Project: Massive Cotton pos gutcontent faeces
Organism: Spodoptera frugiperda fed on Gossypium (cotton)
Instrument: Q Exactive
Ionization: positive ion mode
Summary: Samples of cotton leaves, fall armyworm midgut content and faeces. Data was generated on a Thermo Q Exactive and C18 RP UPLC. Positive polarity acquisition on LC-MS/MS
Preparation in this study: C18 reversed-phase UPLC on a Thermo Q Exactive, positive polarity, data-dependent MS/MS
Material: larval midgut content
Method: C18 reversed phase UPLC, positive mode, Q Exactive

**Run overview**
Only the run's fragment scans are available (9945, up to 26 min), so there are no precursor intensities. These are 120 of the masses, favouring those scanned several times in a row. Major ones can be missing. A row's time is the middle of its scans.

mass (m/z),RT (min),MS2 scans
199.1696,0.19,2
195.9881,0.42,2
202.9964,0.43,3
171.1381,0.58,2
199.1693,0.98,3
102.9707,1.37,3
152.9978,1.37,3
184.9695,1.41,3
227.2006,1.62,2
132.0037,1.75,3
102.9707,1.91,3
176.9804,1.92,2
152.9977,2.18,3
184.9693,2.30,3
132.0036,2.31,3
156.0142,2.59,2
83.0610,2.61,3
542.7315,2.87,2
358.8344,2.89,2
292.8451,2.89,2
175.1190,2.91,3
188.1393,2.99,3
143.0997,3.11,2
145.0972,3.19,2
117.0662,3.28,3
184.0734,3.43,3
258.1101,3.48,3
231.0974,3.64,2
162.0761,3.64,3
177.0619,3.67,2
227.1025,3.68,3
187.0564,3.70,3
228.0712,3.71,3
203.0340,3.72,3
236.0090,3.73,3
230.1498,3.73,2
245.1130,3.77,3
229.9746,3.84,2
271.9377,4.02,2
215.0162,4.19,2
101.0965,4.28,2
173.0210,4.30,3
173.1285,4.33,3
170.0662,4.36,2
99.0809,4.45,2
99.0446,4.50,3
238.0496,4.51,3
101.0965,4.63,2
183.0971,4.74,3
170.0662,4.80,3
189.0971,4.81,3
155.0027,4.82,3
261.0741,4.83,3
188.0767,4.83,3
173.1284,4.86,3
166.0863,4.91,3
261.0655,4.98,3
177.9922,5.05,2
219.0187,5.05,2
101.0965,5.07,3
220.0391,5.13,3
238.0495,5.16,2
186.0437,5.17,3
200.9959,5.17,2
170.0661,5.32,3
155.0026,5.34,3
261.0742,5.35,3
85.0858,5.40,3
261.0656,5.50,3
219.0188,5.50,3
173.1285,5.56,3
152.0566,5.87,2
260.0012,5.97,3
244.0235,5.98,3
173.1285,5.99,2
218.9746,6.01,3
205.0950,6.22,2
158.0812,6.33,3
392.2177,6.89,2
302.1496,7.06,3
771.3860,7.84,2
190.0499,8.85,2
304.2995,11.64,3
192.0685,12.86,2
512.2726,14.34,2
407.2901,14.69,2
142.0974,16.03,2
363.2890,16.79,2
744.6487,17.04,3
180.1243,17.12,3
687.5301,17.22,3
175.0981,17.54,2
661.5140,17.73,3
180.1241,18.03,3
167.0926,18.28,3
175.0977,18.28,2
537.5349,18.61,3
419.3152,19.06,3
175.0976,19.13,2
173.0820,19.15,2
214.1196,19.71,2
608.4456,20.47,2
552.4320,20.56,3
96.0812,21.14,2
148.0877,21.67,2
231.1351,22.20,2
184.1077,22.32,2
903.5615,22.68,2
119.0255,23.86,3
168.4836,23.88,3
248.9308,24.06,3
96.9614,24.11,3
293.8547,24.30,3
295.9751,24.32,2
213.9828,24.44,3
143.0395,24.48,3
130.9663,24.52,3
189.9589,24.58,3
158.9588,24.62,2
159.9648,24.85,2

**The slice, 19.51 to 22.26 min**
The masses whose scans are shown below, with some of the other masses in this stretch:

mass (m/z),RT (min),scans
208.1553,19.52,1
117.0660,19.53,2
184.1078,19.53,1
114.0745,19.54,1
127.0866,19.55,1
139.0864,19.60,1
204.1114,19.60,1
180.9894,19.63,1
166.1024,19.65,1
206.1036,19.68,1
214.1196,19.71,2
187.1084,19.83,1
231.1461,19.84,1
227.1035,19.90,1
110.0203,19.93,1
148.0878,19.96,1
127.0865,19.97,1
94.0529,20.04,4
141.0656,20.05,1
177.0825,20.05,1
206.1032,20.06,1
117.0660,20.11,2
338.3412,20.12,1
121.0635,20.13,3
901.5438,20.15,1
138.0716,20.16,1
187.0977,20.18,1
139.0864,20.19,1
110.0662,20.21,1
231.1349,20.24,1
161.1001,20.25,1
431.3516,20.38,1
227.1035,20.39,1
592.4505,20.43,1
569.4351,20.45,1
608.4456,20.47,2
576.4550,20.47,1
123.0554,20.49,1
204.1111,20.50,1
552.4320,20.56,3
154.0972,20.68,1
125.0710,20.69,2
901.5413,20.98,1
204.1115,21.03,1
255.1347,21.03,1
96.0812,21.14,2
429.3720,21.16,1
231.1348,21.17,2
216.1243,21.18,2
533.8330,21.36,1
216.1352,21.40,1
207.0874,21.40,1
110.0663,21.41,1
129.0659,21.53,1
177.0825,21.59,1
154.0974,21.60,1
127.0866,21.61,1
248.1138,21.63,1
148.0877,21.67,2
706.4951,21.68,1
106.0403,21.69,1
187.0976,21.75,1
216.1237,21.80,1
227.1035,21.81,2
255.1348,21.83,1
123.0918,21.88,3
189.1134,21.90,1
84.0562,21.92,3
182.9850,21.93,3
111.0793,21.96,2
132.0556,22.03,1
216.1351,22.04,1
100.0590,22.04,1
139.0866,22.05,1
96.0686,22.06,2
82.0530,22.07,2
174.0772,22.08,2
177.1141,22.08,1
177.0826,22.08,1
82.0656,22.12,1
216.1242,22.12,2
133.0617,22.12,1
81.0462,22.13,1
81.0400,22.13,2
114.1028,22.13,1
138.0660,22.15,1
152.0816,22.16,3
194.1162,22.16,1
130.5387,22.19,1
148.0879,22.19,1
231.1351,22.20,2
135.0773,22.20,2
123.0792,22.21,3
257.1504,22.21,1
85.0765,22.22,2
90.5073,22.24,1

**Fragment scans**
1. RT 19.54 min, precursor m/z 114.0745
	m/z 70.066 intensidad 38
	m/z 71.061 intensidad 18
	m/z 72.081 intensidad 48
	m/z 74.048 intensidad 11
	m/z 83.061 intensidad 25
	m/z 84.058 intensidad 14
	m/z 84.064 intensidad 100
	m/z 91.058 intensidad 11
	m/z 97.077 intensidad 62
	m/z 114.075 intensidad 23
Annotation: Tentative composition C5H9N2O+. The selected precursor is its M+1 isotope peak.

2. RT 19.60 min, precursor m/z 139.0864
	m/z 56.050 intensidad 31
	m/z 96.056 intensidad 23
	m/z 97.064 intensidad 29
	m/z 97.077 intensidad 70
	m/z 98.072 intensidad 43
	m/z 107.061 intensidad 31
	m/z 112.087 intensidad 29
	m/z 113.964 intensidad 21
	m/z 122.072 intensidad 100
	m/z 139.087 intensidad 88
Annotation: Ion C7H11N2O+, likely [M+H]+ of C7H10N2O; structure open.
Fragment ions: 139.087 = C7H11N2O+ (precursor) | 107.061 = C6H7N2+ loss of CH4O | 97.077 = C5H9N2+ loss of C2H2O | 97.064 = C6H9O+ loss of CH2N2 | 56.050 = C3H6N+ loss of C4H5NO

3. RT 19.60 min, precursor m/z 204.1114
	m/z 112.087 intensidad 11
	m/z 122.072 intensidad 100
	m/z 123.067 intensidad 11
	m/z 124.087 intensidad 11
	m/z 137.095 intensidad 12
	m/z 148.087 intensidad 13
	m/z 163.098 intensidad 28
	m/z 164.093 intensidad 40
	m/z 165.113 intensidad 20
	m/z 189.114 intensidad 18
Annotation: Fragments with one fitting formula: 148.087 C8H10N3+, 124.087 C6H10N3+, 122.072 C6H8N3+, 112.087 C5H10N3+. Formula: undetermined. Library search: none.

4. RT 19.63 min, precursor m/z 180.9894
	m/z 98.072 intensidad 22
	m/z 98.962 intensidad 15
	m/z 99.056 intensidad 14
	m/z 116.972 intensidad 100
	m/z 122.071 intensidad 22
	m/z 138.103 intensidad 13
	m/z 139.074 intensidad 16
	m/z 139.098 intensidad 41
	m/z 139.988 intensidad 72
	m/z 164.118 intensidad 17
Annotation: Reads as inorganic or metal-containing ion. This scan alone may not settle the call.

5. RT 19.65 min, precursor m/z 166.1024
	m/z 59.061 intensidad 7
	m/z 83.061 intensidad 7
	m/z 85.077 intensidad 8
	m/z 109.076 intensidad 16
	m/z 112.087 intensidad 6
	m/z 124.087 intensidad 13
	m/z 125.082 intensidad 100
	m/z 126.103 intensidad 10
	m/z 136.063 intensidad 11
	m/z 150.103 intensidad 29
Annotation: Fragments with one fitting formula: 59.061 C2H7N2+. Formula: undetermined. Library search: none.

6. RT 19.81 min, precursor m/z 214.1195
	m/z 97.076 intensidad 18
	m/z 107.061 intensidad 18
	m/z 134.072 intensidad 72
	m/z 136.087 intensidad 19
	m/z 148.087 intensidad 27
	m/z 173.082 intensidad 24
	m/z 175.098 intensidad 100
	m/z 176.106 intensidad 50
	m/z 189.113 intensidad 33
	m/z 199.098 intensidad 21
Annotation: Fragments with one fitting formula: 148.087 C8H10N3+, 136.087 C7H10N3+, 107.061 C6H7N2+, 97.076 C5H9N2+. Formula: undetermined. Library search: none.

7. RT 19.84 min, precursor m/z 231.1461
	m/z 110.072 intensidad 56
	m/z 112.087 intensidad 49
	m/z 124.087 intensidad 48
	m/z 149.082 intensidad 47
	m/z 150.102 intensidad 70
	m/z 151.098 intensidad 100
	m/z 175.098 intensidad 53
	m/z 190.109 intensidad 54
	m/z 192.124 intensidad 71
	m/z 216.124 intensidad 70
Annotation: Fragments with one fitting formula: 124.087 C6H10N3+, 112.087 C5H10N3+, 110.072 C5H8N3+. Commonly read as 110.072 (histidine immonium), though other structures fit. Formula: undetermined. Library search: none.

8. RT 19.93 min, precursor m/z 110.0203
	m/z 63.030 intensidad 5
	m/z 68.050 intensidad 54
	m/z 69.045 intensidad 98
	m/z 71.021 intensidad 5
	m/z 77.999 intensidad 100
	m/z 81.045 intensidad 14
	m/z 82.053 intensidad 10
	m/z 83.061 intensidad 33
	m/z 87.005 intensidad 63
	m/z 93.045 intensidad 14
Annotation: Formula: undetermined. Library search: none.

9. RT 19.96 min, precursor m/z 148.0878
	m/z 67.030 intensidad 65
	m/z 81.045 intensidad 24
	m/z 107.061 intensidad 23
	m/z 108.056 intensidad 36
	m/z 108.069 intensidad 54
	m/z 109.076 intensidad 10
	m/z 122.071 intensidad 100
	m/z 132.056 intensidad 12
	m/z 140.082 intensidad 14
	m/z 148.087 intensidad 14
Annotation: Tentative composition C8H10N3+.
Fragment ions: 148.087 = C8H10N3+ (precursor) | 132.056 = C7H6N3+ loss of CH4 | 122.071 = C6H8N3+ loss of C2H2 | 109.076 = C6H9N2+ loss of C2HN | 108.069 = C6H8N2+• | 108.056 = C5H6N3+ loss of C3H4 | 107.061 = C6H7N2+ loss of C2H3N | 81.045 = C4H5N2+ loss of C4H5N | 67.030 = C3H3N2+ loss of C5H7N

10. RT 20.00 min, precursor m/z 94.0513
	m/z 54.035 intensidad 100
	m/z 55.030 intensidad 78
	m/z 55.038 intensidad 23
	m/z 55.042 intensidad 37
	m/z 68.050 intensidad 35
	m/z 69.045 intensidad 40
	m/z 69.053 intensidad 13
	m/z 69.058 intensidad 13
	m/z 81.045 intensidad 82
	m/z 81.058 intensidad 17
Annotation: Fragments with one fitting formula: 81.045 C4H5N2+, 55.030 C2H3N2+, 54.035 C3H4N+. Formula: undetermined. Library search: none.

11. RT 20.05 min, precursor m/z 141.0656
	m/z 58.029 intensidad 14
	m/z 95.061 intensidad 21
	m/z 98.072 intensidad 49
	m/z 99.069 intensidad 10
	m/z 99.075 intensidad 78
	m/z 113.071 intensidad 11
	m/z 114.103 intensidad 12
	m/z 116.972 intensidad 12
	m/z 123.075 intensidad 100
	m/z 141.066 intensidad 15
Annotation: Ion C6H9N2O2+, likely [M+H]+ of C6H8N2O2; structure open.

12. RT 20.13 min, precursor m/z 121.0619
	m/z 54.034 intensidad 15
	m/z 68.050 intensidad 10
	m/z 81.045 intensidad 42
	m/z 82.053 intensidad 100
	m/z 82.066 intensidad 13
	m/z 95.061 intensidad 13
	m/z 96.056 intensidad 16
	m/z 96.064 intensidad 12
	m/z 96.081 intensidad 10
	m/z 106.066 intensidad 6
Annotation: Fragments with one fitting formula: 68.050 C4H6N+, 54.034 C3H4N+. Formula: undetermined. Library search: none.

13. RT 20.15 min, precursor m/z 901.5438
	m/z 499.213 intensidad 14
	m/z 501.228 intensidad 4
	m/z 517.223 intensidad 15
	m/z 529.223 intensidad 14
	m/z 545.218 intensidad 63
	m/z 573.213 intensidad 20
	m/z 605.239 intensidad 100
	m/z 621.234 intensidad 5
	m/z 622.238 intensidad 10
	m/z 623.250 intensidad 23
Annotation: Ion C55H73N4O7+, likely [M+H]+ of C55H72N4O7; structure open.
Fragment ions: 623.250 = C35H35N4O7+ | 621.234 = C35H33N4O7+ | 605.239 = C35H33N4O6+ | 573.213 = C34H29N4O5+ | 545.218 = C33H29N4O4+

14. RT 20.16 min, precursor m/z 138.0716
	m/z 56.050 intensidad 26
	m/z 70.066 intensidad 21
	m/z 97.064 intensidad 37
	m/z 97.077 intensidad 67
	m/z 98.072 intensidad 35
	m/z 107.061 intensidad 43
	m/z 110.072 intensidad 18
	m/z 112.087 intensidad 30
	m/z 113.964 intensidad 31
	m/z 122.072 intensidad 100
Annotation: Formula: undetermined. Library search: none.

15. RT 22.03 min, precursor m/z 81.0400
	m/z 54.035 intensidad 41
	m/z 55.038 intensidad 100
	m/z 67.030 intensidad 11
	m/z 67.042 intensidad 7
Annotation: Formula: undetermined. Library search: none.

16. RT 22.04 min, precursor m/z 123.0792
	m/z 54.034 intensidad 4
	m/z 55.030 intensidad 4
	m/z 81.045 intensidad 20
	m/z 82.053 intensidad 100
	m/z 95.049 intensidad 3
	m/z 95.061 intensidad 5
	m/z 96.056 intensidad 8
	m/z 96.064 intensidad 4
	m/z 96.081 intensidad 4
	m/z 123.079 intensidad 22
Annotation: Fragments with one fitting formula: 96.056 C4H6N3+, 81.045 C4H5N2+. Formula: undetermined. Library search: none.

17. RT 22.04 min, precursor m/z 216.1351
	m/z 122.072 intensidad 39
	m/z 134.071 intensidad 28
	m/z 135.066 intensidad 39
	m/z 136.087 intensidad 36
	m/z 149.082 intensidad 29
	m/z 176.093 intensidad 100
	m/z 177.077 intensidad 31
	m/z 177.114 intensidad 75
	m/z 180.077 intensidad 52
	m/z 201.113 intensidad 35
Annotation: Formula: undetermined. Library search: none.

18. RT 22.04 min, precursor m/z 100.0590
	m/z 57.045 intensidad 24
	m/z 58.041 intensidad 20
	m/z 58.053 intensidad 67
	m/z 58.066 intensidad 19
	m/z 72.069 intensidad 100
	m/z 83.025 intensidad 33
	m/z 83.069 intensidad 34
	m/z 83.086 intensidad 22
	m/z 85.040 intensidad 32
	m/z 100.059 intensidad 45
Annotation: Formula: undetermined. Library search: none.

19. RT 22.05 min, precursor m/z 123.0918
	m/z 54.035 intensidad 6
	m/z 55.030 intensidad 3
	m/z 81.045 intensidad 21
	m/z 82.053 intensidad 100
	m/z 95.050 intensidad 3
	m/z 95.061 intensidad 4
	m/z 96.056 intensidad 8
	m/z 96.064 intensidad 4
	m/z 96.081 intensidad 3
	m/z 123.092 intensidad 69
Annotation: Ion C7H11N2+, likely [M+H]+ of C7H10N2; structure open.
Chance of each structure for C7H10N2 [M+H]+: 0.26 N-prop-2-enyl-1H-pyrrol-2-amine, C=CCNc1ccc[nH]1 | 0.11 N-prop-2-enyl-1H-pyrrol-3-amine, C=CCNc1cc[nH]c1 | 0.04 N-prop-2-enylpyrrol-1-amine, C=CCNn1cccc1 | 0.59 none of these
Fragment ions: 123.092 = C7H11N2+ (precursor) | 95.061 = C5H7N2+ loss of C2H4 | 81.045 = C4H5N2+ loss of C3H6 | 54.035 = C3H4N+ loss of C4H7N

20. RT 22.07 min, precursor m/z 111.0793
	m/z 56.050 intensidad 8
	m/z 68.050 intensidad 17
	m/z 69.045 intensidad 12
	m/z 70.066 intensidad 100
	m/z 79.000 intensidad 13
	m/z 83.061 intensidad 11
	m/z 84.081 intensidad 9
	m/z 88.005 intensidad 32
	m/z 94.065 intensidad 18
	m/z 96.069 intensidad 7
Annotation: Fragments with one fitting formula: 83.061 C4H7N2+, 70.066 C4H8N+, 69.045 C3H5N2+, 68.050 C4H6N+, 56.050 C3H6N+. Commonly read as 70.066 (proline immonium), though other structures fit. Formula: undetermined. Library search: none.

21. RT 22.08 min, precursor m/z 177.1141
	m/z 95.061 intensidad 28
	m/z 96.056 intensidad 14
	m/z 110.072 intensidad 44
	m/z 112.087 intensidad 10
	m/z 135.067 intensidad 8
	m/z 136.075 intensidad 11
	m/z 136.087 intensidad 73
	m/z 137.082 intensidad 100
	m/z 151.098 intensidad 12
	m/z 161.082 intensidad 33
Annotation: Tentative composition C9H13N4+.
Fragment ions: 161.082 = C8H9N4+ loss of CH4 | 151.098 = C7H11N4+ loss of C2H2 | 137.082 = C6H9N4+ loss of C3H4 | 136.087 = C7H10N3+ loss of C2H3N | 136.075 = C6H8N4+• | 135.067 = C6H7N4+ loss of C3H6 | 112.087 = C5H10N3+ loss of C4H3N | 110.072 = C5H8N3+ loss of C4H5N | 96.056 = C4H6N3+ loss of C5H7N | 95.061 = C5H7N2+ loss of C4H6N2

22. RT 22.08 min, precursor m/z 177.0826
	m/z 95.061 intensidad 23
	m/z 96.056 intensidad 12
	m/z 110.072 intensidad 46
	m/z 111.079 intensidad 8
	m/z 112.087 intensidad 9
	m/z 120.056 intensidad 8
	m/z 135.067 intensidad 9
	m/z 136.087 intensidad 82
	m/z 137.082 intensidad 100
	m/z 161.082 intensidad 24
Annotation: Fragments with one fitting formula: 112.087 C5H10N3+. Formula: undetermined. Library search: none.

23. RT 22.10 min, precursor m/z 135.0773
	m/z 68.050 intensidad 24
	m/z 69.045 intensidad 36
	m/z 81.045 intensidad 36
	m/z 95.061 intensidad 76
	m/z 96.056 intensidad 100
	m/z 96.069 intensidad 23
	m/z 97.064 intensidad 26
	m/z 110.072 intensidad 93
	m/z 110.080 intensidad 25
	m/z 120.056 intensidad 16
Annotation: Neutral losses: 3 H2O to 81.045. Fragments with one fitting formula: 69.045 C3H5N2+, 68.050 C4H6N+. Formula: undetermined. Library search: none.

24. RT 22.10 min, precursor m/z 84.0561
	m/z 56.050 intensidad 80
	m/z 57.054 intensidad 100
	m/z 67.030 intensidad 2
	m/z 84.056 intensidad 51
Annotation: Ion C3H6N3+, likely [M+H]+ of C3H5N3; structure open.

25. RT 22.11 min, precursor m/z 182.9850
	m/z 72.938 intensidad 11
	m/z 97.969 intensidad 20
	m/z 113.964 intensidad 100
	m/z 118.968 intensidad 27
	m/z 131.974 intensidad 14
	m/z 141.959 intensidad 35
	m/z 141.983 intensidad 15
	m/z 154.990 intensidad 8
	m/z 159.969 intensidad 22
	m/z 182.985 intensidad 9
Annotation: Probably not a sample metabolite as such: iron adduct ion, FeC5H7N2O2+.

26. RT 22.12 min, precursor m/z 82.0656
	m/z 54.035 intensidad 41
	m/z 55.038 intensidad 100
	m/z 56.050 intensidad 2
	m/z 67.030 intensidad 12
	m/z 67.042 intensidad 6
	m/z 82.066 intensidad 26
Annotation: Ion C5H8N+, likely [M+H]+ of C5H7N; structure open.

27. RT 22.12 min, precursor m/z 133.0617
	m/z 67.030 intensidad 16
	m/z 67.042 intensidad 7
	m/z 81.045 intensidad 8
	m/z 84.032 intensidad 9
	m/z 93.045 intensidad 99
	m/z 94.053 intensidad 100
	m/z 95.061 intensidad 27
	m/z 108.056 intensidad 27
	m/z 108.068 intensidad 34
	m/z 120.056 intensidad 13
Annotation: Fragments with one fitting formula: 120.056 C6H6N3+, 95.061 C5H7N2+, 81.045 C4H5N2+, 67.030 C3H3N2+. Formula: undetermined. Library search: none.

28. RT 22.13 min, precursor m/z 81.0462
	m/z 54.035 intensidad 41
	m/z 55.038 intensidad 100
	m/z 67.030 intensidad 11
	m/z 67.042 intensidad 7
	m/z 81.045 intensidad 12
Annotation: Ion C4H5N2+, likely [M+H]+ of C4H4N2; structure open. Some main peaks are unassigned, so the spectrum may be mixed.

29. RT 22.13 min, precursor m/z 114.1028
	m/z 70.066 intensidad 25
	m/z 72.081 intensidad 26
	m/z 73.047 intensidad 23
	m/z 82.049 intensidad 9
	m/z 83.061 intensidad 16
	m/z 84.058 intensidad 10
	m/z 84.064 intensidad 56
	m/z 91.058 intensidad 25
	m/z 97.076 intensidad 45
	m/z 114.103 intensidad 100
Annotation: Composition C5H12N3+; not identified further.
Fragment ions: 114.103 = C5H12N3+ (precursor) | 97.076 = C5H9N2+ loss of NH3 | 83.061 = C4H7N2+ loss of CH5N | 72.081 = C4H10N+ loss of CH2N2 | 70.066 = C4H8N+ loss of CH4N2

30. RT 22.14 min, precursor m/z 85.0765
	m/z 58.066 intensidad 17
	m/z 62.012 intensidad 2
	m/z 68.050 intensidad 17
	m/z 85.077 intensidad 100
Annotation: Ion C4H9N2+, likely [M+H]+ of C4H8N2; structure open.
Fragment ions: 85.077 = C4H9N2+ (precursor) | 68.050 = C4H6N+ loss of NH3 | 58.066 = C3H8N+ loss of HCN

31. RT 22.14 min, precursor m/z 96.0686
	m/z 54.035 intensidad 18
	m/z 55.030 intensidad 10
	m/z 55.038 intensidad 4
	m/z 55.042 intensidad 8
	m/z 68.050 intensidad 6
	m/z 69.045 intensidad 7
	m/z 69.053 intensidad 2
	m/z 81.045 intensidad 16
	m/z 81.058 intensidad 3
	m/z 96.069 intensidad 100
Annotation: Fragments with one fitting formula: 81.045 C4H5N2+, 69.045 C3H5N2+, 68.050 C4H6N+, 55.030 C2H3N2+, 54.035 C3H4N+. Formula: undetermined. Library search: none.

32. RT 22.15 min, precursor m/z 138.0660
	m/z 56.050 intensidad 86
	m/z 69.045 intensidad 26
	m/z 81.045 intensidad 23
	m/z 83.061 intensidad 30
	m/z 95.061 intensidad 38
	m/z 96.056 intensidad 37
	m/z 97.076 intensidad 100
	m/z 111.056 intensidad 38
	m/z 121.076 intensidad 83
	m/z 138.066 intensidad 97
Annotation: Composition C6H8N3O+; not identified further.
Fragment ions: 138.066 = C6H8N3O+ (precursor) | 111.056 = C5H7N2O+ loss of HCN | 96.056 = C4H6N3+ loss of C2H2O | 95.061 = C5H7N2+ loss of HNCO | 83.061 = C4H7N2+ loss of C2HNO | 81.045 = C4H5N2+ loss of C2H3NO | 69.045 = C3H5N2+ loss of C3H3NO | 56.050 = C3H6N+ loss of C3H2N2O

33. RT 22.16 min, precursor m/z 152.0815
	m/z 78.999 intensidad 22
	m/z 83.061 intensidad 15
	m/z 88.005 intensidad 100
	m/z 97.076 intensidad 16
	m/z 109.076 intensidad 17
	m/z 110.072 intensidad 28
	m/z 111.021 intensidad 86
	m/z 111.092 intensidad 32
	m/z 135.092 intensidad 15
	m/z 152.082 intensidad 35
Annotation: Composition C7H10N3O+; not identified further. This ion alone may not settle the call.

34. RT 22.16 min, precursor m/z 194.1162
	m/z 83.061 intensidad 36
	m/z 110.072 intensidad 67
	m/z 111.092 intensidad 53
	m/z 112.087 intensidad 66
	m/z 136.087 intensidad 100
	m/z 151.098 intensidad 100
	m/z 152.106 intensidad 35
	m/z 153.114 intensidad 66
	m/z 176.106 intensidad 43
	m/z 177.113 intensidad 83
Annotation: Neutral losses: H2O to 176.106, C2H2O to 152.106. Fragments with one fitting formula: 153.114 C7H13N4+, 136.087 C7H10N3+. Formula: undetermined. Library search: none.

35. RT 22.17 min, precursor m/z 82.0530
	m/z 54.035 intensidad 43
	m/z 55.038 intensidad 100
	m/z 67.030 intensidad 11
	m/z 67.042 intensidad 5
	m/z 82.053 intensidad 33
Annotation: Fragments with one fitting formula: 67.030 C3H3N2+, 54.035 C3H4N+. Formula: undetermined. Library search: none.

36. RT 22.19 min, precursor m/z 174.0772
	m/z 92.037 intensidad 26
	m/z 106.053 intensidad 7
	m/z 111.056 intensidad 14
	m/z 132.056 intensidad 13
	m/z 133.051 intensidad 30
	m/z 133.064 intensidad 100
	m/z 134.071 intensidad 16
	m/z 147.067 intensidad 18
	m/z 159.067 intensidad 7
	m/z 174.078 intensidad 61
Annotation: Tentative composition C8H8N5+. This scan alone may not settle the call.
Fragment ions: 174.078 = C8H8N5+ (precursor) | 147.067 = C7H7N4+ loss of HCN | 134.071 = C7H8N3+ loss of CN2 | 133.064 = C7H7N3+• | 133.051 = C6H5N4+ loss of C2H3N | 132.056 = C7H6N3+ loss of CH2N2 | 92.037 = C5H4N2+•

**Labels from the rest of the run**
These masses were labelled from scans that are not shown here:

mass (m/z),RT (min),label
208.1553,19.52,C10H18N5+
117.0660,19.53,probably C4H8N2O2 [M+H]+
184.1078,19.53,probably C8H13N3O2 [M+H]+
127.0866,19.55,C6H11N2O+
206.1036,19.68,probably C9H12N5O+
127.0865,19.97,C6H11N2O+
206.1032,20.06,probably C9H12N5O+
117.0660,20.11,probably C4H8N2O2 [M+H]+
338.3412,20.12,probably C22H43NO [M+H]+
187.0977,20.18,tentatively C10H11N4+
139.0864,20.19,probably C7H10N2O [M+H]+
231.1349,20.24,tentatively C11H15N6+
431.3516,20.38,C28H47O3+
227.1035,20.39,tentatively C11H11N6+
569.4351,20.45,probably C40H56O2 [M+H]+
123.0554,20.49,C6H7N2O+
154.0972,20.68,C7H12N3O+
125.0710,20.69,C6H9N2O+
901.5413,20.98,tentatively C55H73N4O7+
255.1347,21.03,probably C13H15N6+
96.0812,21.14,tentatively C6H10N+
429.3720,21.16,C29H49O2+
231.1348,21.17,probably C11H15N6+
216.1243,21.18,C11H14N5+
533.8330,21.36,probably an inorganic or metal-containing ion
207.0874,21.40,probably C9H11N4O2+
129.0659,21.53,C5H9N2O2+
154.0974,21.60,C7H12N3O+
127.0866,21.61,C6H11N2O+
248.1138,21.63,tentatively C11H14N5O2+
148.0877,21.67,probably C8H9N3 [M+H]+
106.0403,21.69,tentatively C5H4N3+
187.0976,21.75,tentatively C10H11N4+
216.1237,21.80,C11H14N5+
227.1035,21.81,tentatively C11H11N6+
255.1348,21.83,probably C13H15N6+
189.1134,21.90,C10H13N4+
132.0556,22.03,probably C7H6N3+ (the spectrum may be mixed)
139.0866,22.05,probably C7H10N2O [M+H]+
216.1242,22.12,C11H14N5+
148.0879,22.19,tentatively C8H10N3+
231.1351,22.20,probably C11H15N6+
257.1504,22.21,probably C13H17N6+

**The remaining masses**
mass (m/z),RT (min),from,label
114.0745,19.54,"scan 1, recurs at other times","perhaps an isotope peak of C5H9N2O+ (perhaps background, or a peak's tail)"
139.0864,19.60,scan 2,probably C7H10N2O [M+H]+
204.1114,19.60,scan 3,unknown
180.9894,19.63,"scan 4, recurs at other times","probably an inorganic or metal-containing ion (perhaps background, or a peak's tail)"
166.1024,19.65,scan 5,unknown
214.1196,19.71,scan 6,unknown
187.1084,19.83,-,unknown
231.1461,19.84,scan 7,unknown
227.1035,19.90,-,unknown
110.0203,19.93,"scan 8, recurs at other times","unknown (perhaps background, or a peak's tail)"
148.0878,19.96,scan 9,tentatively C8H10N3+
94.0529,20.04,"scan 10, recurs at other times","unknown (perhaps background, or a peak's tail)"
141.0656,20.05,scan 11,probably C6H8N2O2 [M+H]+
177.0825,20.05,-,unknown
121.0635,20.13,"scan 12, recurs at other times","unknown (perhaps background, or a peak's tail)"
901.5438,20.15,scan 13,probably C55H72N4O7 [M+H]+
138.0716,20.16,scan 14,unknown
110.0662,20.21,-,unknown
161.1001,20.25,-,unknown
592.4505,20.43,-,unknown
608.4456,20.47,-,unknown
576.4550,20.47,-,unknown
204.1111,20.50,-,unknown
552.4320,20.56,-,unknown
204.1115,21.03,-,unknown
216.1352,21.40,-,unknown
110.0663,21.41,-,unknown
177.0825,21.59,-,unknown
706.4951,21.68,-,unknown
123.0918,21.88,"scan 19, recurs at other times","probably C7H10N2 [M+H]+ (perhaps background, or a peak's tail)"
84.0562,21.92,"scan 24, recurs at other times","probably C3H5N3 [M+H]+ (perhaps background, or a peak's tail)"
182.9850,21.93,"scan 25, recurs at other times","probably an iron adduct ion (perhaps background, or a peak's tail)"
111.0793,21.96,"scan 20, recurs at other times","unknown (perhaps background, or a peak's tail)"
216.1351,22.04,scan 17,unknown
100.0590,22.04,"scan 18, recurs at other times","unknown (perhaps background, or a peak's tail)"
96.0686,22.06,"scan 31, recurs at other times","unknown (perhaps background, or a peak's tail)"
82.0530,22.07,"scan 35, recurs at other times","unknown (perhaps background, or a peak's tail)"
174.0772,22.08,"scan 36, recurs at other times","tentatively C8H8N5+ (perhaps background, or a peak's tail)"
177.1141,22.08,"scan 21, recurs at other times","tentatively C9H13N4+ (perhaps background, or a peak's tail)"
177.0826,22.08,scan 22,unknown
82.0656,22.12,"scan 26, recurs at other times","probably C5H7N [M+H]+ (perhaps background, or a peak's tail)"
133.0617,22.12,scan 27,unknown
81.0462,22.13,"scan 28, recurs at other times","probably C4H4N2 [M+H]+ (the spectrum may be mixed) (perhaps background, or a peak's tail)"
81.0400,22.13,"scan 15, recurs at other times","unknown (perhaps background, or a peak's tail)"
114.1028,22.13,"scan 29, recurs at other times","C5H12N3+ (perhaps background, or a peak's tail)"
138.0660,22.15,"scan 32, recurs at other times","C6H8N3O+ (perhaps background, or a peak's tail)"
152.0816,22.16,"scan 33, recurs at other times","probably C7H10N3O+ (perhaps background, or a peak's tail)"
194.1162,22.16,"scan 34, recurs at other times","unknown (perhaps background, or a peak's tail)"
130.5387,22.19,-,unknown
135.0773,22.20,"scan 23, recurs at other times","unknown (perhaps background, or a peak's tail)"
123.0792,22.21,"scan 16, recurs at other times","unknown (perhaps background, or a peak's tail)"
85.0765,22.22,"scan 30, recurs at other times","probably C4H8N2 [M+H]+ (perhaps background, or a peak's tail)"
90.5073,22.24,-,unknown